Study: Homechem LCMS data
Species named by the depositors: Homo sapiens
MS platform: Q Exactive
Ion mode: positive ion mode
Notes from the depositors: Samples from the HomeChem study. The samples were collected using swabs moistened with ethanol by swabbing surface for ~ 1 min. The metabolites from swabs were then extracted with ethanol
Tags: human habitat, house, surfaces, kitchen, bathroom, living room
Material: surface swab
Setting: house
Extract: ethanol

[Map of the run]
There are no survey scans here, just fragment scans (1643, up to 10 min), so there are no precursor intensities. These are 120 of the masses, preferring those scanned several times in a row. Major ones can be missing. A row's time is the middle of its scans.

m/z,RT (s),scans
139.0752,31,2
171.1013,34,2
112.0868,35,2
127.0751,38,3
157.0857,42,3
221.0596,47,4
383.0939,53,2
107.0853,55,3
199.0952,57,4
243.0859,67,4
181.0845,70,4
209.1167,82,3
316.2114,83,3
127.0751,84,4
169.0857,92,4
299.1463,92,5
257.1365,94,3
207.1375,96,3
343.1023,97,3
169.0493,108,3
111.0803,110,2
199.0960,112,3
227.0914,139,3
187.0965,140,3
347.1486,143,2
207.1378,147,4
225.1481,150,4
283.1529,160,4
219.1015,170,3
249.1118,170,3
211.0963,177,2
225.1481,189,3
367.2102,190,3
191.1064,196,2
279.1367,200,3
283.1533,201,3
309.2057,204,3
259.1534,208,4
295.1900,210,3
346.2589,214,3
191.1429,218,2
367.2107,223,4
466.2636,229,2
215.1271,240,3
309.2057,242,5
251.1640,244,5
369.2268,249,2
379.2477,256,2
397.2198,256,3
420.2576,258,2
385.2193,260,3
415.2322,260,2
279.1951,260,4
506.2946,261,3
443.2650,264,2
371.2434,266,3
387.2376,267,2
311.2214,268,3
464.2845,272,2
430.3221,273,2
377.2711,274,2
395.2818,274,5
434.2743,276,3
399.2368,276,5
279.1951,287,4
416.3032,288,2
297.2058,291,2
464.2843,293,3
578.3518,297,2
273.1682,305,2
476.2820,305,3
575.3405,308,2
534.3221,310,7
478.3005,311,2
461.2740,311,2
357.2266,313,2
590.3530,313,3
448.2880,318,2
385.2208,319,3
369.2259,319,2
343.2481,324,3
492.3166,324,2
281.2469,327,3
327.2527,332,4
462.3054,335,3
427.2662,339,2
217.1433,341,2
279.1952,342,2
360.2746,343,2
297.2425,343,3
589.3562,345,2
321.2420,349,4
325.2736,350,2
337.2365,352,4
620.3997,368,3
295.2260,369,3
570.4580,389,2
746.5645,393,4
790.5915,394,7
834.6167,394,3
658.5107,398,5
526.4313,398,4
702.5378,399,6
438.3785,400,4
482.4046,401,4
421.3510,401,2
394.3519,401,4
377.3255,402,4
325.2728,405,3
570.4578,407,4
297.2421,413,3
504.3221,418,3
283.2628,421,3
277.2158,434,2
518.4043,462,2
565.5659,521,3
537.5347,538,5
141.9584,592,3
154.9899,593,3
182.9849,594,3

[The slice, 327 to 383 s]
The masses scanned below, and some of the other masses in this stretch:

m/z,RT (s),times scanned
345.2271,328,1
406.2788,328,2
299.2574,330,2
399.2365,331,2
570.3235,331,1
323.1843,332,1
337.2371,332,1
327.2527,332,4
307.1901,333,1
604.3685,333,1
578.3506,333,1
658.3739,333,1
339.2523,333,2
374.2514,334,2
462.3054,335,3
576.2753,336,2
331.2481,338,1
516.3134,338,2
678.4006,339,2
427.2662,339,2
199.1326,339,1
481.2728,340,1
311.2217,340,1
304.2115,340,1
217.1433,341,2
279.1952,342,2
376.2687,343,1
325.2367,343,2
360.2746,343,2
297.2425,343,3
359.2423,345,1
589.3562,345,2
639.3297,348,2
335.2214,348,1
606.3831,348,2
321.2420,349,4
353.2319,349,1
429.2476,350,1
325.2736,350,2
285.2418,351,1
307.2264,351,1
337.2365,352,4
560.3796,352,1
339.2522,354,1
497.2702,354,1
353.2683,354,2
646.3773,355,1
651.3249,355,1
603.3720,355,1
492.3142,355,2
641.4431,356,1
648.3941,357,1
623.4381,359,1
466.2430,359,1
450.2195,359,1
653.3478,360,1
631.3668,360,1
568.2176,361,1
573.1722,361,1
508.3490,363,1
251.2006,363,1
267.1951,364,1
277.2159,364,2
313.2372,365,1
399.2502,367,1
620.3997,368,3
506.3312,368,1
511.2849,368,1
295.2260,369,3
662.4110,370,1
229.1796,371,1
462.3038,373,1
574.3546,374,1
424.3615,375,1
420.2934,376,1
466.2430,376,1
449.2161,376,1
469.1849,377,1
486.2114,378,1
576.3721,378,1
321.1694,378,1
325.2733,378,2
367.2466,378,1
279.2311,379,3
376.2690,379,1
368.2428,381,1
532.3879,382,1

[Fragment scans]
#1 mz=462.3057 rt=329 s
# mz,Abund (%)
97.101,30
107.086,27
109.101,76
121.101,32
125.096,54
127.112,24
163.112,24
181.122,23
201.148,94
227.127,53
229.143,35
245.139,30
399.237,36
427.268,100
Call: Likely formula C23H40O8 ([M+NH4]+, ion C23H44NO8+). (p = 0.77).
Assigned peaks: 427.268 = C23H39O7+ (H2O + NH3 lost); 399.237 = C21H35O7+; 245.139 = C12H21O5+; 229.143 = C12H21O4+; 227.127 = C12H19O4+; 201.148 = C11H21O3+; 181.122 = C11H17O2+; 163.112 = C11H15O+; 127.112 = C8H15O+; 109.101 = C8H13+; 107.086 = C8H11+; 97.101 = C7H13+

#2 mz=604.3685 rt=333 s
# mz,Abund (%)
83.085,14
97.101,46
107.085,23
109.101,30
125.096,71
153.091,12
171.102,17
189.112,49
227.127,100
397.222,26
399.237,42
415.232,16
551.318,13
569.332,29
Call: Ion formula probably C30H54NO11+.
Assigned peaks: 569.332 = C30H49O10+ (H2O + NH3 lost); 551.318 = C30H47O9+ (2 H2O + NH3 lost); 415.232 = C21H35O8+ (C9H19NO3 lost); 399.237 = C21H35O7+; 397.222 = C21H33O7+; 227.127 = C12H19O4+; 189.112 = C9H17O4+; 171.102 = C9H15O3+; 153.091 = C9H13O2+; 109.101 = C8H13+; 107.085 = C8H11+; 97.101 = C7H13+; 83.085 = C6H11+

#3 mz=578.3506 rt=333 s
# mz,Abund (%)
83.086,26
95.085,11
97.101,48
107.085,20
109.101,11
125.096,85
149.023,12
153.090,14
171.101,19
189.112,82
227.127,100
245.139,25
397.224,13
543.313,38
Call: Ion formula probably C28H52NO11+. (p = 0.57).
Assigned peaks: 543.313 = C28H47O10+ (H2O + NH3 lost); 245.139 = C12H21O5+; 227.127 = C12H19O4+; 189.112 = C9H17O4+; 171.101 = C9H15O3+; 153.090 = C9H13O2+; 149.023 = C8H5O3+; 109.101 = C8H13+; 107.085 = C8H11+; 97.101 = C7H13+; 95.085 = C7H11+; 83.086 = C6H11+

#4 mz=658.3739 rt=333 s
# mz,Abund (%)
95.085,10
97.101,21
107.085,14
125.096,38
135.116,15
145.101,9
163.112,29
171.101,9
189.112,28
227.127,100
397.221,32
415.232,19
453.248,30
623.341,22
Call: Ion formula probably C33H56NO12+. This scan alone may not settle the call. (p = 0.63).
Assigned peaks: 623.341 = C33H51O11+ (H2O + NH3 lost); 453.248 = C24H37O8+; 415.232 = C21H35O8+; 397.221 = C21H33O7+; 227.127 = C12H19O4+; 189.112 = C9H17O4+; 171.101 = C9H15O3+; 163.112 = C11H15O+; 145.101 = C11H13+; 135.116 = C10H15+; 107.085 = C8H11+; 97.101 = C7H13+; 95.085 = C7H11+

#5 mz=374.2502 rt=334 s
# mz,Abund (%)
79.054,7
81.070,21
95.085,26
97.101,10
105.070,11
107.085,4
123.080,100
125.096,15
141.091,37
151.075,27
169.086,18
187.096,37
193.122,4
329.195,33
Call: Low-mass fragments fit 105.070 C8H9+, 97.101 C7H13+, 95.085 C7H11+, 81.070 C6H9+, 79.054 C6H7+.

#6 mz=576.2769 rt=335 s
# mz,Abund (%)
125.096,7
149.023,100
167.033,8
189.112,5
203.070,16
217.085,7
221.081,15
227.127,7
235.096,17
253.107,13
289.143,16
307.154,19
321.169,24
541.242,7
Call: Likely formula C30H38O10 ([M+NH4]+, ion C30H42NO10+). (p = 0.77).
Assigned peaks: 541.242 = C30H37O9+ (H2O + NH3 lost); 321.169 = C18H25O5+; 307.154 = C17H23O5+; 289.143 = C17H21O4+; 253.107 = C13H17O5+; 235.096 = C13H15O4+; 227.127 = C12H19O4+; 221.081 = C12H13O4+; 217.085 = C13H13O3+; 203.070 = C12H11O3+; 189.112 = C9H17O4+; 167.033 = C8H7O4+; 149.023 = C8H5O3+

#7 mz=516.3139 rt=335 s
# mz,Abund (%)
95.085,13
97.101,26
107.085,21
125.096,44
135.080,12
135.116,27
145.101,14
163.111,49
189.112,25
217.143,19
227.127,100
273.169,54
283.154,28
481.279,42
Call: Candidate ion formulas, none certain: C26H46NO9+, score 0.30. Losses from the precursor: H2O + NH3 to 481.279. Low-mass fragments fit 145.101 C11H13+, 135.116 C10H15+, 107.085 C8H11+, 97.101 C7H13+, 95.085 C7H11+.

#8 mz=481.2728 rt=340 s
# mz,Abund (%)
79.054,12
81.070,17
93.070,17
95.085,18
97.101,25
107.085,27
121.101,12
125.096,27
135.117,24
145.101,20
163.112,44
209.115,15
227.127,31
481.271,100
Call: Low-mass fragments fit 163.112 C11H15O+, 145.101 C11H13+, 135.117 C10H15+, 107.085 C8H11+, 97.101 C7H13+, 95.085 C7H11+, 93.070 C7H9+, 81.070 C6H9+, 79.054 C6H7+.

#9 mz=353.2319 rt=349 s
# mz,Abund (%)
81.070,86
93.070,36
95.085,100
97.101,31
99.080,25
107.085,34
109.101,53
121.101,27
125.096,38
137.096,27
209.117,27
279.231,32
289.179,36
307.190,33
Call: Composition C20H33O5+; not identified further. (p = 0.97).
Assigned peaks: 307.190 = C18H27O4+ (C2H6O lost); 289.179 = C18H25O3+; 279.231 = C18H31O2+ (C2H2O3 lost); 209.117 = C12H17O3+ (C8H16O2 lost); 137.096 = C9H13O+; 109.101 = C8H13+; 107.085 = C8H11+; 99.080 = C6H11O+; 97.101 = C7H13+; 95.085 = C7H11+; 93.070 = C7H9+; 81.070 = C6H9+

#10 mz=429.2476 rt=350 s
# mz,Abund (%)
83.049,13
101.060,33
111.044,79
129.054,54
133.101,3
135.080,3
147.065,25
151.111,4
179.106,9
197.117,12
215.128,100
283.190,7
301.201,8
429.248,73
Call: Composition C22H37O8+; not identified further. (p = 0.99).
Assigned peaks: 429.248 = precursor; 301.201 = C16H29O5+ (C6H8O3 lost); 283.190 = C16H27O4+ (C6H10O4 lost); 215.128 = C11H19O4+; 197.117 = C11H17O3+; 179.106 = C11H15O2+; 147.065 = C6H11O4+; 129.054 = C6H9O3+; 111.044 = C6H7O2+; 101.060 = C5H9O2+; 83.049 = C5H7O+

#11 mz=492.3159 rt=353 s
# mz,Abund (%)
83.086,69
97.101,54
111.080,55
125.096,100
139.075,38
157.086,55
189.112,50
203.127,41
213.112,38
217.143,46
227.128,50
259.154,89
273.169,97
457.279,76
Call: Likely formula C24H42O9 ([M+NH4]+, ion C24H46NO9+). (p = 0.93).
Assigned peaks: 457.279 = C24H41O8+ (H2O + NH3 lost); 273.169 = C14H25O5+; 259.154 = C13H23O5+; 227.128 = C12H19O4+; 217.143 = C11H21O4+; 213.112 = C11H17O4+; 203.127 = C10H19O4+; 189.112 = C9H17O4+; 157.086 = C8H13O3+; 139.075 = C8H11O2+; 111.080 = C7H11O+; 97.101 = C7H13+; 83.086 = C6H11+

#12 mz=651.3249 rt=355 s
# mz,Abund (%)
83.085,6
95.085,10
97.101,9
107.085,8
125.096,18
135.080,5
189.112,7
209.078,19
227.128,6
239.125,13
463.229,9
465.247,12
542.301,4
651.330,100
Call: Low-mass fragments fit 107.085 C8H11+, 97.101 C7H13+, 95.085 C7H11+, 83.085 C6H11+.

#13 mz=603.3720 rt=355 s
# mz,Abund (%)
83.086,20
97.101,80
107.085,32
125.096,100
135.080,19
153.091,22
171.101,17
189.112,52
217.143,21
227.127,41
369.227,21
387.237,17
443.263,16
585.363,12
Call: Likely formula C31H54O11 ([M+H]+, ion C31H55O11+). (p = 0.98).
Assigned peaks: 585.363 = C31H53O10+ (H2O lost); 443.263 = C23H39O8+ (C8H16O3 lost); 387.237 = C20H35O7+; 369.227 = C20H33O6+; 227.127 = C12H19O4+; 217.143 = C11H21O4+; 189.112 = C9H17O4+; 171.101 = C9H15O3+; 153.091 = C9H13O2+; 107.085 = C8H11+; 97.101 = C7H13+; 83.086 = C6H11+

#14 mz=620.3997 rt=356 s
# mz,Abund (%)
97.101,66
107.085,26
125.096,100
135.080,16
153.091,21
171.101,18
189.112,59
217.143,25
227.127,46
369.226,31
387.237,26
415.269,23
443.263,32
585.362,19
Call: Likely formula C31H54O11 ([M+NH4]+, ion C31H58NO11+). (p = 1.00).
Assigned peaks: 585.362 = C31H53O10+ (H2O + NH3 lost); 443.263 = C23H39O8+ (C8H19NO3 lost); 415.269 = C22H39O7+; 387.237 = C20H35O7+; 369.226 = C20H33O6+; 227.127 = C12H19O4+; 217.143 = C11H21O4+; 189.112 = C9H17O4+; 171.101 = C9H15O3+; 153.091 = C9H13O2+; 107.085 = C8H11+; 97.101 = C7H13+

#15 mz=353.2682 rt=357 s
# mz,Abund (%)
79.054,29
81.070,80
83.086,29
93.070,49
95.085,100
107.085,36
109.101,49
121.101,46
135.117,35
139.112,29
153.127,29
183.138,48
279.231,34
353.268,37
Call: Composition C21H37O4+; not identified further. (p = 1.00).
Assigned peaks: 353.268 = precursor; 279.231 = C18H31O2+ (C3H6O2 lost); 183.138 = C11H19O2+ (C10H18O2 lost); 153.127 = C10H17O+; 139.112 = C9H15O+; 135.117 = C10H15+; 109.101 = C8H13+; 107.085 = C8H11+; 95.085 = C7H11+; 93.070 = C7H9+; 83.086 = C6H11+; 81.070 = C6H9+; 79.054 = C6H7+

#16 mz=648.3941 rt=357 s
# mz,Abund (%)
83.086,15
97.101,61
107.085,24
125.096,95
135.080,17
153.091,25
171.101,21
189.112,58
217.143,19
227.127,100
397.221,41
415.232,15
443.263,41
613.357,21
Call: Likely formula C32H54O12 ([M+NH4]+, ion C32H58NO12+). (p = 0.92).
Assigned peaks: 613.357 = C32H53O11+ (H2O + NH3 lost); 443.263 = C23H39O8+; 415.232 = C21H35O8+; 397.221 = C21H33O7+; 227.127 = C12H19O4+; 217.143 = C11H21O4+; 189.112 = C9H17O4+; 171.101 = C9H15O3+; 153.091 = C9H13O2+; 107.085 = C8H11+; 97.101 = C7H13+; 83.086 = C6H11+

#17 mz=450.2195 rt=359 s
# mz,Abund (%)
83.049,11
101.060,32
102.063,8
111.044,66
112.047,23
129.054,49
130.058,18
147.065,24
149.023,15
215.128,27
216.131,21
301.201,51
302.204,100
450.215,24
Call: Ion formula probably C24H33O8+. The selected precursor is its M+1 isotope peak. (p = 0.76)

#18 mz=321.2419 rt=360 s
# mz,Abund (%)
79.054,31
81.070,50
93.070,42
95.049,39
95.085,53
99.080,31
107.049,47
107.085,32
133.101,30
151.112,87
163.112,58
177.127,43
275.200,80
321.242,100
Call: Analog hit: FA 18:2;O3 | [M+H-2H2O]+ | delta +28.0313 | +C2H4. 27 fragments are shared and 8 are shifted. Ion formula C20H33O3+. Treat the relationship as a lead only.
Assigned peaks: 321.242 = precursor; 275.200 = C18H27O2+ (C2H6O lost); 177.127 = C12H17O+ (C8H16O2 lost); 163.112 = C11H15O+ (C9H18O2 lost); 151.112 = C10H15O+ (C10H18O2 lost); 133.101 = C10H13+ (C10H20O3 lost); 107.085 = C8H11+; 107.049 = C7H7O+; 95.085 = C7H11+; 95.049 = C6H7O+; 93.070 = C7H9+; 81.070 = C6H9+; 79.054 = C6H7+

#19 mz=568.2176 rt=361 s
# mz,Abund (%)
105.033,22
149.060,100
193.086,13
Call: Likely formula C30H30O10 ([M+NH4]+, ion C30H34NO10+). (p = 0.99).
Assigned peaks: 193.086 = C11H13O3+; 149.060 = C9H9O2+; 105.033 = C7H5O+
Ranked candidates for C30H30O10 [M+NH4]+: O=C(OCCOCCOC(=O)c1ccccc1C(=O)OCCOCCOC(=O)c1ccccc1)c1ccccc1 (in silico): 0.19; other: 0.81

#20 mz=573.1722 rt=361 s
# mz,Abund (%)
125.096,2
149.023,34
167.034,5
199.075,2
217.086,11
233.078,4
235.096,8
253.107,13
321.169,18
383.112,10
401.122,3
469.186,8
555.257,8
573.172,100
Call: Elutes with scan 19, and the two masses fit one molecule, C30H30O10, as [M+NH4]+ there and [M+Na]+ here. The ion is then C30H30NaO10+.
Assigned peaks: 573.172 = precursor; 469.186 = C26H29O8+ (C4HNaO2 lost); 383.112 = C21H19O7+ (C9H11NaO3 lost); 321.169 = C18H25O5+; 253.107 = C13H17O5+; 235.096 = C13H15O4+; 233.078 = C11H14NaO4+; 217.086 = C13H13O3+; 199.075 = C13H11O2+; 167.034 = C8H7O4+; 149.023 = C8H5O3+

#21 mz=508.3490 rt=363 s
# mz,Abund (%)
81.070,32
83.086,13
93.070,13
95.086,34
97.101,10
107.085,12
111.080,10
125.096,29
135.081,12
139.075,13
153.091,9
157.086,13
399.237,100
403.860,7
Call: Low-mass fragments fit 107.085 C8H11+, 97.101 C7H13+, 95.086 C7H11+, 93.070 C7H9+, 83.086 C6H11+, 81.070 C6H9+.

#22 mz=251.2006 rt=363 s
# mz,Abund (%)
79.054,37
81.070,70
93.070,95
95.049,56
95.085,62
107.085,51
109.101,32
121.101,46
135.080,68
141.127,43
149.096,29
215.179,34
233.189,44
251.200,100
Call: Composition C16H27O2+; not identified further. (p = 1.00). Likely class: Fatty Acyls.
Assigned peaks: 251.200 = precursor; 233.189 = C16H25O+ (H2O lost); 215.179 = C16H23+ (2 H2O lost); 149.096 = C10H13O+ (C6H14O lost); 141.127 = C9H17O+ (C7H10O lost); 109.101 = C8H13+ (C8H14O2 lost); 107.085 = C8H11+ (C8H16O2 lost); 95.085 = C7H11+ (C9H16O2 lost); 95.049 = C6H7O+ (C10H20O lost); 93.070 = C7H9+ (C9H18O2 lost); 81.070 = C6H9+ (C10H18O2 lost); 79.054 = C6H7+ (C10H20O2 lost)

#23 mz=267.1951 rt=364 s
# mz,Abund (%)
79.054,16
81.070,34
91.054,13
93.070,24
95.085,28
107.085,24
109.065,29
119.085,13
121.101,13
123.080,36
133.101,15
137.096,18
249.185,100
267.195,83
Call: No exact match. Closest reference: FA 18:2;O3 ([M+H-2H2O]+ 293.2111), shifted by -26.0157 (-C2H2). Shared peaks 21, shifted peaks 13. Ion formula C16H27O3+. The formula is firmer than the structure.
Assigned peaks: 267.195 = precursor; 249.185 = C16H25O2+ (H2O lost); 137.096 = C9H13O+ (C7H14O2 lost); 133.101 = C10H13+ (C6H14O3 lost); 119.085 = C9H11+ (C7H16O3 lost); 109.065 = C7H9O+ (C9H18O2 lost); 107.085 = C8H11+ (C8H16O3 lost); 95.085 = C7H11+ (C9H16O3 lost); 93.070 = C7H9+ (C9H18O3 lost); 91.054 = C7H7+ (C9H20O3 lost); 81.070 = C6H9+ (C10H18O3 lost); 79.054 = C6H7+ (C10H20O3 lost)

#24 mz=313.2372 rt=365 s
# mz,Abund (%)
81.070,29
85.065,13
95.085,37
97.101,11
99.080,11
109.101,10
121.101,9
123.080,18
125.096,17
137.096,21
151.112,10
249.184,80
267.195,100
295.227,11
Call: Ion formula probably C18H33O4+. (p = 0.61).
Assigned peaks: 295.227 = C18H31O3+ (H2O lost); 267.195 = C16H27O3+ (C2H6O lost); 249.184 = C16H25O2+; 151.112 = C10H15O+ (C8H18O3 lost); 137.096 = C9H13O+ (C9H20O3 lost); 109.101 = C8H13+; 99.080 = C6H11O+; 97.101 = C7H13+; 95.085 = C7H11+; 85.065 = C5H9O+; 81.070 = C6H9+

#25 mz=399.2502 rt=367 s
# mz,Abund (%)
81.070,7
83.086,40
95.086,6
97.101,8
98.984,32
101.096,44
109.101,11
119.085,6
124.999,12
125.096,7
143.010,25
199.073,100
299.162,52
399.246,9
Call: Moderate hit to Tri(butoxyethyl)phosphate, CCCCOCCOP(=O)(OCCOCCCC)OCCOCCCC; C18H39O7P as [M+H]+. The formula is firmer than the structure.
Assigned peaks: 399.246 = precursor; 299.162 = C12H28O6P+ (C6H12O lost); 199.073 = C6H16O5P+; 143.010 = C2H8O5P+; 124.999 = C2H6O4P+; 101.096 = C6H13O+; 98.984 = H4O4P+; 83.086 = C6H11+

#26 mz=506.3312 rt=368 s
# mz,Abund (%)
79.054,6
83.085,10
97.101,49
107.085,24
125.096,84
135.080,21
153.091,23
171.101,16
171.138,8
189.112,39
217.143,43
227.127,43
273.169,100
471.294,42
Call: Likely formula C25H44O9 ([M+NH4]+, ion C25H48NO9+). (p = 0.99). Likely class: Glycerolipids.
Assigned peaks: 471.294 = C25H43O8+ (H2O + NH3 lost); 273.169 = C14H25O5+; 227.127 = C12H19O4+; 217.143 = C11H21O4+; 189.112 = C9H17O4+; 171.138 = C10H19O2+; 171.101 = C9H15O3+; 153.091 = C9H13O2+; 107.085 = C8H11+; 97.101 = C7H13+; 83.085 = C6H11+; 79.054 = C6H7+

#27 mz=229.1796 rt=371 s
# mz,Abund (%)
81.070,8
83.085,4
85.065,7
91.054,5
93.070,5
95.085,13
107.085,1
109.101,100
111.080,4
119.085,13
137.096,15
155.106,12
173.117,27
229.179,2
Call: Likely formula C13H24O3 ([M+H]+, ion C13H25O3+). (p = 0.93).
Assigned peaks: 229.179 = precursor; 173.117 = C9H17O3+ (C4H8 lost); 155.106 = C9H15O2+ (C4H10O lost); 119.085 = C9H11+; 109.101 = C8H13+ (C5H12O3 lost); 95.085 = C7H11+ (C6H14O3 lost); 93.070 = C7H9+; 91.054 = C7H7+; 85.065 = C5H9O+ (C8H16O2 lost); 81.070 = C6H9+ (C7H16O3 lost)
Ranked candidates for C13H24O3 [M+H]+: butyl 9-oxononanoate, CCCCOC(=O)CCCCCCCC=O: 0.15; butyl 8-oxononanoate, CCCCOC(=O)CCCCCCC(C)=O: 0.05; other: 0.80

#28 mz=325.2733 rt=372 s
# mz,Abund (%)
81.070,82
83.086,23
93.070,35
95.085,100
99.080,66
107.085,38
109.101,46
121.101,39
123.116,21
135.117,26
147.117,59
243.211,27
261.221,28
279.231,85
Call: Composition C20H37O3+; not identified further. (p = 1.00).
Assigned peaks: 279.231 = C18H31O2+ (C2H6O lost); 261.221 = C18H29O+; 243.211 = C18H27+; 147.117 = C11H15+; 135.117 = C10H15+ (C10H22O3 lost); 123.116 = C9H15+; 109.101 = C8H13+; 107.085 = C8H11+; 99.080 = C6H11O+; 95.085 = C7H11+; 93.070 = C7H9+; 83.086 = C6H11+; 81.070 = C6H9+

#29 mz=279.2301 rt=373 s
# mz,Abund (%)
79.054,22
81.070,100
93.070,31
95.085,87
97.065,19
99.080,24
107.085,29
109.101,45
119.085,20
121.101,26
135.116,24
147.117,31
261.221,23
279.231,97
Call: Composition C18H31O2+; not identified further. (p = 1.00).
Assigned peaks: 279.231 = precursor; 261.221 = C18H29O+ (H2O lost); 147.117 = C11H15+ (C7H16O2 lost); 135.116 = C10H15+ (C8H16O2 lost); 119.085 = C9H11+ (C9H20O2 lost); 109.101 = C8H13+ (C10H18O2 lost); 107.085 = C8H11+ (C10H20O2 lost); 99.080 = C6H11O+ (C12H20O lost); 97.065 = C6H9O+ (C12H22O lost); 95.085 = C7H11+ (C11H20O2 lost); 93.070 = C7H9+ (C11H22O2 lost); 81.070 = C6H9+ (C12H22O2 lost); 79.054 = C6H7+

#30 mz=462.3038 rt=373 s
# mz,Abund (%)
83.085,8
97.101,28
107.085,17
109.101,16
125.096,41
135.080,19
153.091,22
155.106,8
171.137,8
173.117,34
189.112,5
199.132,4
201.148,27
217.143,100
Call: Candidate ion formulas, none certain: C23H44NO8+, score 0.45. Low-mass fragments fit 109.101 C8H13+, 107.085 C8H11+, 97.101 C7H13+, 83.085 C6H11+.

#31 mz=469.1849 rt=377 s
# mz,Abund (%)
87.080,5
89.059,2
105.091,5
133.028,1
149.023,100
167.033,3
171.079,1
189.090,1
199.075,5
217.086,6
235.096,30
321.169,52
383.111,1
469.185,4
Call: Ion formula probably C26H29O8+. (p = 0.66).
Assigned peaks: 469.185 = precursor; 321.169 = C18H25O5+ (C8H4O3 lost); 235.096 = C13H15O4+; 217.086 = C13H13O3+; 199.075 = C13H11O2+; 149.023 = C8H5O3+; 105.091 = C5H13O2+; 87.080 = C5H11O+
Ranked candidates for C26H28O8 [M+H]+: CC1(C)COC(=O)c2ccccc2C(=O)OCC(C)(C)COC(=O)c2ccccc2C(=O)OC1: 0.45; CC1(C)COC(=O)c2cccc(c2)C(=O)OCC(C)(C)COC(=O)c2cccc(c2)C(=O)OC1: 0.05; other: 0.50

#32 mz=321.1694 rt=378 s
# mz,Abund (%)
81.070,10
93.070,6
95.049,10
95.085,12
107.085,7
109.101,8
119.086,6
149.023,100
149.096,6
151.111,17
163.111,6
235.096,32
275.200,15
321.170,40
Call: Ion formula probably C18H25O5+. This scan alone may not settle the call. (p = 0.60).
Assigned peaks: 321.170 = precursor; 235.096 = C13H15O4+ (C5H10O lost); 163.111 = C11H15O+ (C7H10O4 lost); 151.111 = C10H15O+ (C8H10O4 lost); 149.096 = C10H13O+ (C8H12O4 lost); 149.023 = C8H5O3+ (C10H20O2 lost); 119.086 = C9H11+; 109.101 = C8H13+; 107.085 = C8H11+; 95.085 = C7H11+; 95.049 = C6H7O+; 93.070 = C7H9+; 81.070 = C6H9+

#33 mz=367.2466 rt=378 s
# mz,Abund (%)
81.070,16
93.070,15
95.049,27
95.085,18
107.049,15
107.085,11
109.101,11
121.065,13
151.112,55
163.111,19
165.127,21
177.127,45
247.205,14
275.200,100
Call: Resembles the [M+H-H2O]+ spectrum of FA 18:2;O3 (m/z 311.2217); the precursor differs by +C3H4O. 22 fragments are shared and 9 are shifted. Ion formula C21H35O5+. The formula is firmer than the structure.
Assigned peaks: 275.200 = C18H27O2+ (C3H8O3 lost); 177.127 = C12H17O+ (C9H18O4 lost); 165.127 = C11H17O+; 163.111 = C11H15O+; 151.112 = C10H15O+; 109.101 = C8H13+; 107.085 = C8H11+; 95.085 = C7H11+; 95.049 = C6H7O+; 93.070 = C7H9+; 81.070 = C6H9+

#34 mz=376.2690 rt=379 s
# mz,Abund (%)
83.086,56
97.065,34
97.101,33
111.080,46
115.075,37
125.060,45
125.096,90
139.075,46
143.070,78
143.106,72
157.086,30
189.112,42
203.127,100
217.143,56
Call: Likely formula C19H34O6 ([M+NH4]+, ion C19H38NO6+). (p = 0.95).
Assigned peaks: 217.143 = C11H21O4+ (C8H17NO2 lost); 203.127 = C10H19O4+ (C9H19NO2 lost); 189.112 = C9H17O4+ (C10H21NO2 lost); 157.086 = C8H13O3+; 143.106 = C8H15O2+; 143.070 = C7H11O3+; 139.075 = C8H11O2+; 125.060 = C7H9O2+; 115.075 = C6H11O2+; 111.080 = C7H11O+; 97.101 = C7H13+; 97.065 = C6H9O+; 83.086 = C6H11+

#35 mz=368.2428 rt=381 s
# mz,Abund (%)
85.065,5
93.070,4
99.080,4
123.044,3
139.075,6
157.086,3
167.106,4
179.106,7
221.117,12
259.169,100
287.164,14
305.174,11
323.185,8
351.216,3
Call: Likely formula C20H30O5 ([M+NH4]+, ion C20H34NO5+). (p = 0.89).
Assigned peaks: 323.185 = C18H27O5+ (C2H7N lost); 305.174 = C18H25O4+; 287.164 = C18H23O3+; 259.169 = C17H23O2+; 221.117 = C13H17O3+ (C7H17NO2 lost); 179.106 = C11H15O2+ (C9H19NO3 lost); 139.075 = C8H11O2+; 99.080 = C6H11O+; 85.065 = C5H9O+

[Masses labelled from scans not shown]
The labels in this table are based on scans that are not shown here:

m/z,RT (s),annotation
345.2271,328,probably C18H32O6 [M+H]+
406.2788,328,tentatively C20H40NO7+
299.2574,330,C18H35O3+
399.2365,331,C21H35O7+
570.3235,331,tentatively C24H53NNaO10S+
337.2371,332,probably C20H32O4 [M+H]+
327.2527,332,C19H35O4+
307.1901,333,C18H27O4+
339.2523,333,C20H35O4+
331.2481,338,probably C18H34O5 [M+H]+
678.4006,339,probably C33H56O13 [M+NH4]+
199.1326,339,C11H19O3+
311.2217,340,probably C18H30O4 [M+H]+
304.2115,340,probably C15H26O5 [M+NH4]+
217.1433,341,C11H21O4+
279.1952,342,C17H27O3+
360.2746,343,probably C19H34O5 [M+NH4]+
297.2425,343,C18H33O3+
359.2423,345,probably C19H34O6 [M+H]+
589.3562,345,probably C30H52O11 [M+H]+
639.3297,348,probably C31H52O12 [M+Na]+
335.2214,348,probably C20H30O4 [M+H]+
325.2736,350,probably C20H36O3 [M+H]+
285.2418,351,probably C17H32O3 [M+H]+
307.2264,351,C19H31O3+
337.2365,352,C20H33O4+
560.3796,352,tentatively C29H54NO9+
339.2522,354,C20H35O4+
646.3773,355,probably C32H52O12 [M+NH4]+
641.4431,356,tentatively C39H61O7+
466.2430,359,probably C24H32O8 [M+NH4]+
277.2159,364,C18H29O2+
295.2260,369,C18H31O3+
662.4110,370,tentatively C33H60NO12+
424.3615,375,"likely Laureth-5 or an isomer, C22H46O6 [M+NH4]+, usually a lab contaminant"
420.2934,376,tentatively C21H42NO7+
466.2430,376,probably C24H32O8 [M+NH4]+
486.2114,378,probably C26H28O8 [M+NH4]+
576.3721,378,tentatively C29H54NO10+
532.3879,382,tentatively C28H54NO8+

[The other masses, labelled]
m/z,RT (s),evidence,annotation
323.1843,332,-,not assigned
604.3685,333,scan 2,tentatively C30H54NO11+
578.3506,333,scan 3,tentatively C28H52NO11+
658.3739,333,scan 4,tentatively C33H56NO12+
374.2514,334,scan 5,not assigned
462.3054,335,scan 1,probably C23H40O8 [M+NH4]+
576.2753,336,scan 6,probably C30H38O10 [M+NH4]+
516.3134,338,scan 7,not assigned
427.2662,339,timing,probably [M+H-H2O]+ of the molecule that gives 462.3054 (C23H40O8)
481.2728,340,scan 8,not assigned
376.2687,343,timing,probably [M+NH4]+ of the molecule that gives 359.2423 (C19H34O6)
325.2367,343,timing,probably [M+H-H2O]+ of the molecule that gives 360.2746 (C19H34O5)
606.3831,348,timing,probably [M+NH4]+ of the molecule that gives 589.3562 (C30H52O11)
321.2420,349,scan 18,C20H33O3+
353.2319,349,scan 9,C20H33O5+
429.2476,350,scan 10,C22H37O8+
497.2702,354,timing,probably [M+Na]+ of the molecule that gives 492.3142 (C24H42O9)
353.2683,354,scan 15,C21H37O4+
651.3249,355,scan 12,not assigned
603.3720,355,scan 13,probably C31H54O11 [M+H]+
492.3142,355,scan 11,probably C24H42O9 [M+NH4]+
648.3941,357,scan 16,probably C32H54O12 [M+NH4]+
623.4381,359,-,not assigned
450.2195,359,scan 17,perhaps an isotope peak of C24H33O8+
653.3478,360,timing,probably [M+Na]+ of the molecule that gives 648.3941 (C32H54O12)
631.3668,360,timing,probably [M+H]+ of the molecule that gives 648.3941 (C32H54O12)
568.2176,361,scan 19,probably C30H30O10 [M+NH4]+
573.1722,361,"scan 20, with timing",probably [M+Na]+ of the molecule that gives 568.2176 (C30H30O10)
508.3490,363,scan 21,not assigned
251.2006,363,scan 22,C16H27O2+
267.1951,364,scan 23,C16H27O3+
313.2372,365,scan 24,tentatively C18H33O4+
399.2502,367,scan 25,"tentatively Tri(butoxyethyl)phosphate or an isomer, C18H39O7P [M+H]+, usually a lab contaminant"
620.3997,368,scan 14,probably C31H54O11 [M+NH4]+
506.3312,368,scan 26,probably C25H44O9 [M+NH4]+
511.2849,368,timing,probably [M+Na]+ of the molecule that gives 506.3312 (C25H44O9)
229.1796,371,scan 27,probably C13H24O3 [M+H]+
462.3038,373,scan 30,not assigned
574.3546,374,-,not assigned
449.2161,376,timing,probably [M+H]+ of the molecule that gives 466.2430 (C24H32O8)
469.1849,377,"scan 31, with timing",probably [M+H]+ of the molecule that gives 486.2114 (C26H28O8)
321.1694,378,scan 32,tentatively C18H25O5+
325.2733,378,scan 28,C20H37O3+
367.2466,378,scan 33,C21H35O5+
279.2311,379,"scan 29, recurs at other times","C18H31O2+ (perhaps background, or a peak's tail)"
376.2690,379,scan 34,probably C19H34O6 [M+NH4]+
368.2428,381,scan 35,probably C20H30O5 [M+NH4]+

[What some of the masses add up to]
- At 335 s, 2 masses probably come from one molecule, C23H40O8: 462.3054 [M+NH4]+ and 427.2662 [M+H-H2O]+.
- At 343 s, 2 masses probably come from one molecule, C19H34O5: 360.2746 [M+NH4]+ and 325.2367 [M+H-H2O]+.
- At 345 s, 2 masses probably come from one molecule, C19H34O6: 359.2423 [M+H]+ and 376.2687 [M+NH4]+.
- At 345 s, 2 masses probably come from one molecule, C30H52O11: 589.3562 [M+H]+ and 606.3831 [M+NH4]+.
- At 355 s, 2 masses probably come from one molecule, C24H42O9: 492.3142 [M+NH4]+ and 497.2702 [M+Na]+.
- At 357 s, 3 masses probably come from one molecule, C32H54O12: 648.3941 [M+NH4]+, 631.3668 [M+H]+ and 653.3478 [M+Na]+.
- At 361 s, 2 masses probably come from one molecule, C30H30O10: 568.2176 [M+NH4]+ and 573.1722 [M+Na]+.
- At 368 s, 2 masses probably come from one molecule, C25H44O9: 506.3312 [M+NH4]+ and 511.2849 [M+Na]+.
- At 376 s, 2 masses probably come from one molecule, C24H32O8: 466.2430 [M+NH4]+ and 449.2161 [M+H]+.
- At 378 s, 2 masses probably come from one molecule, C26H28O8: 486.2114 [M+NH4]+ and 469.1849 [M+H]+.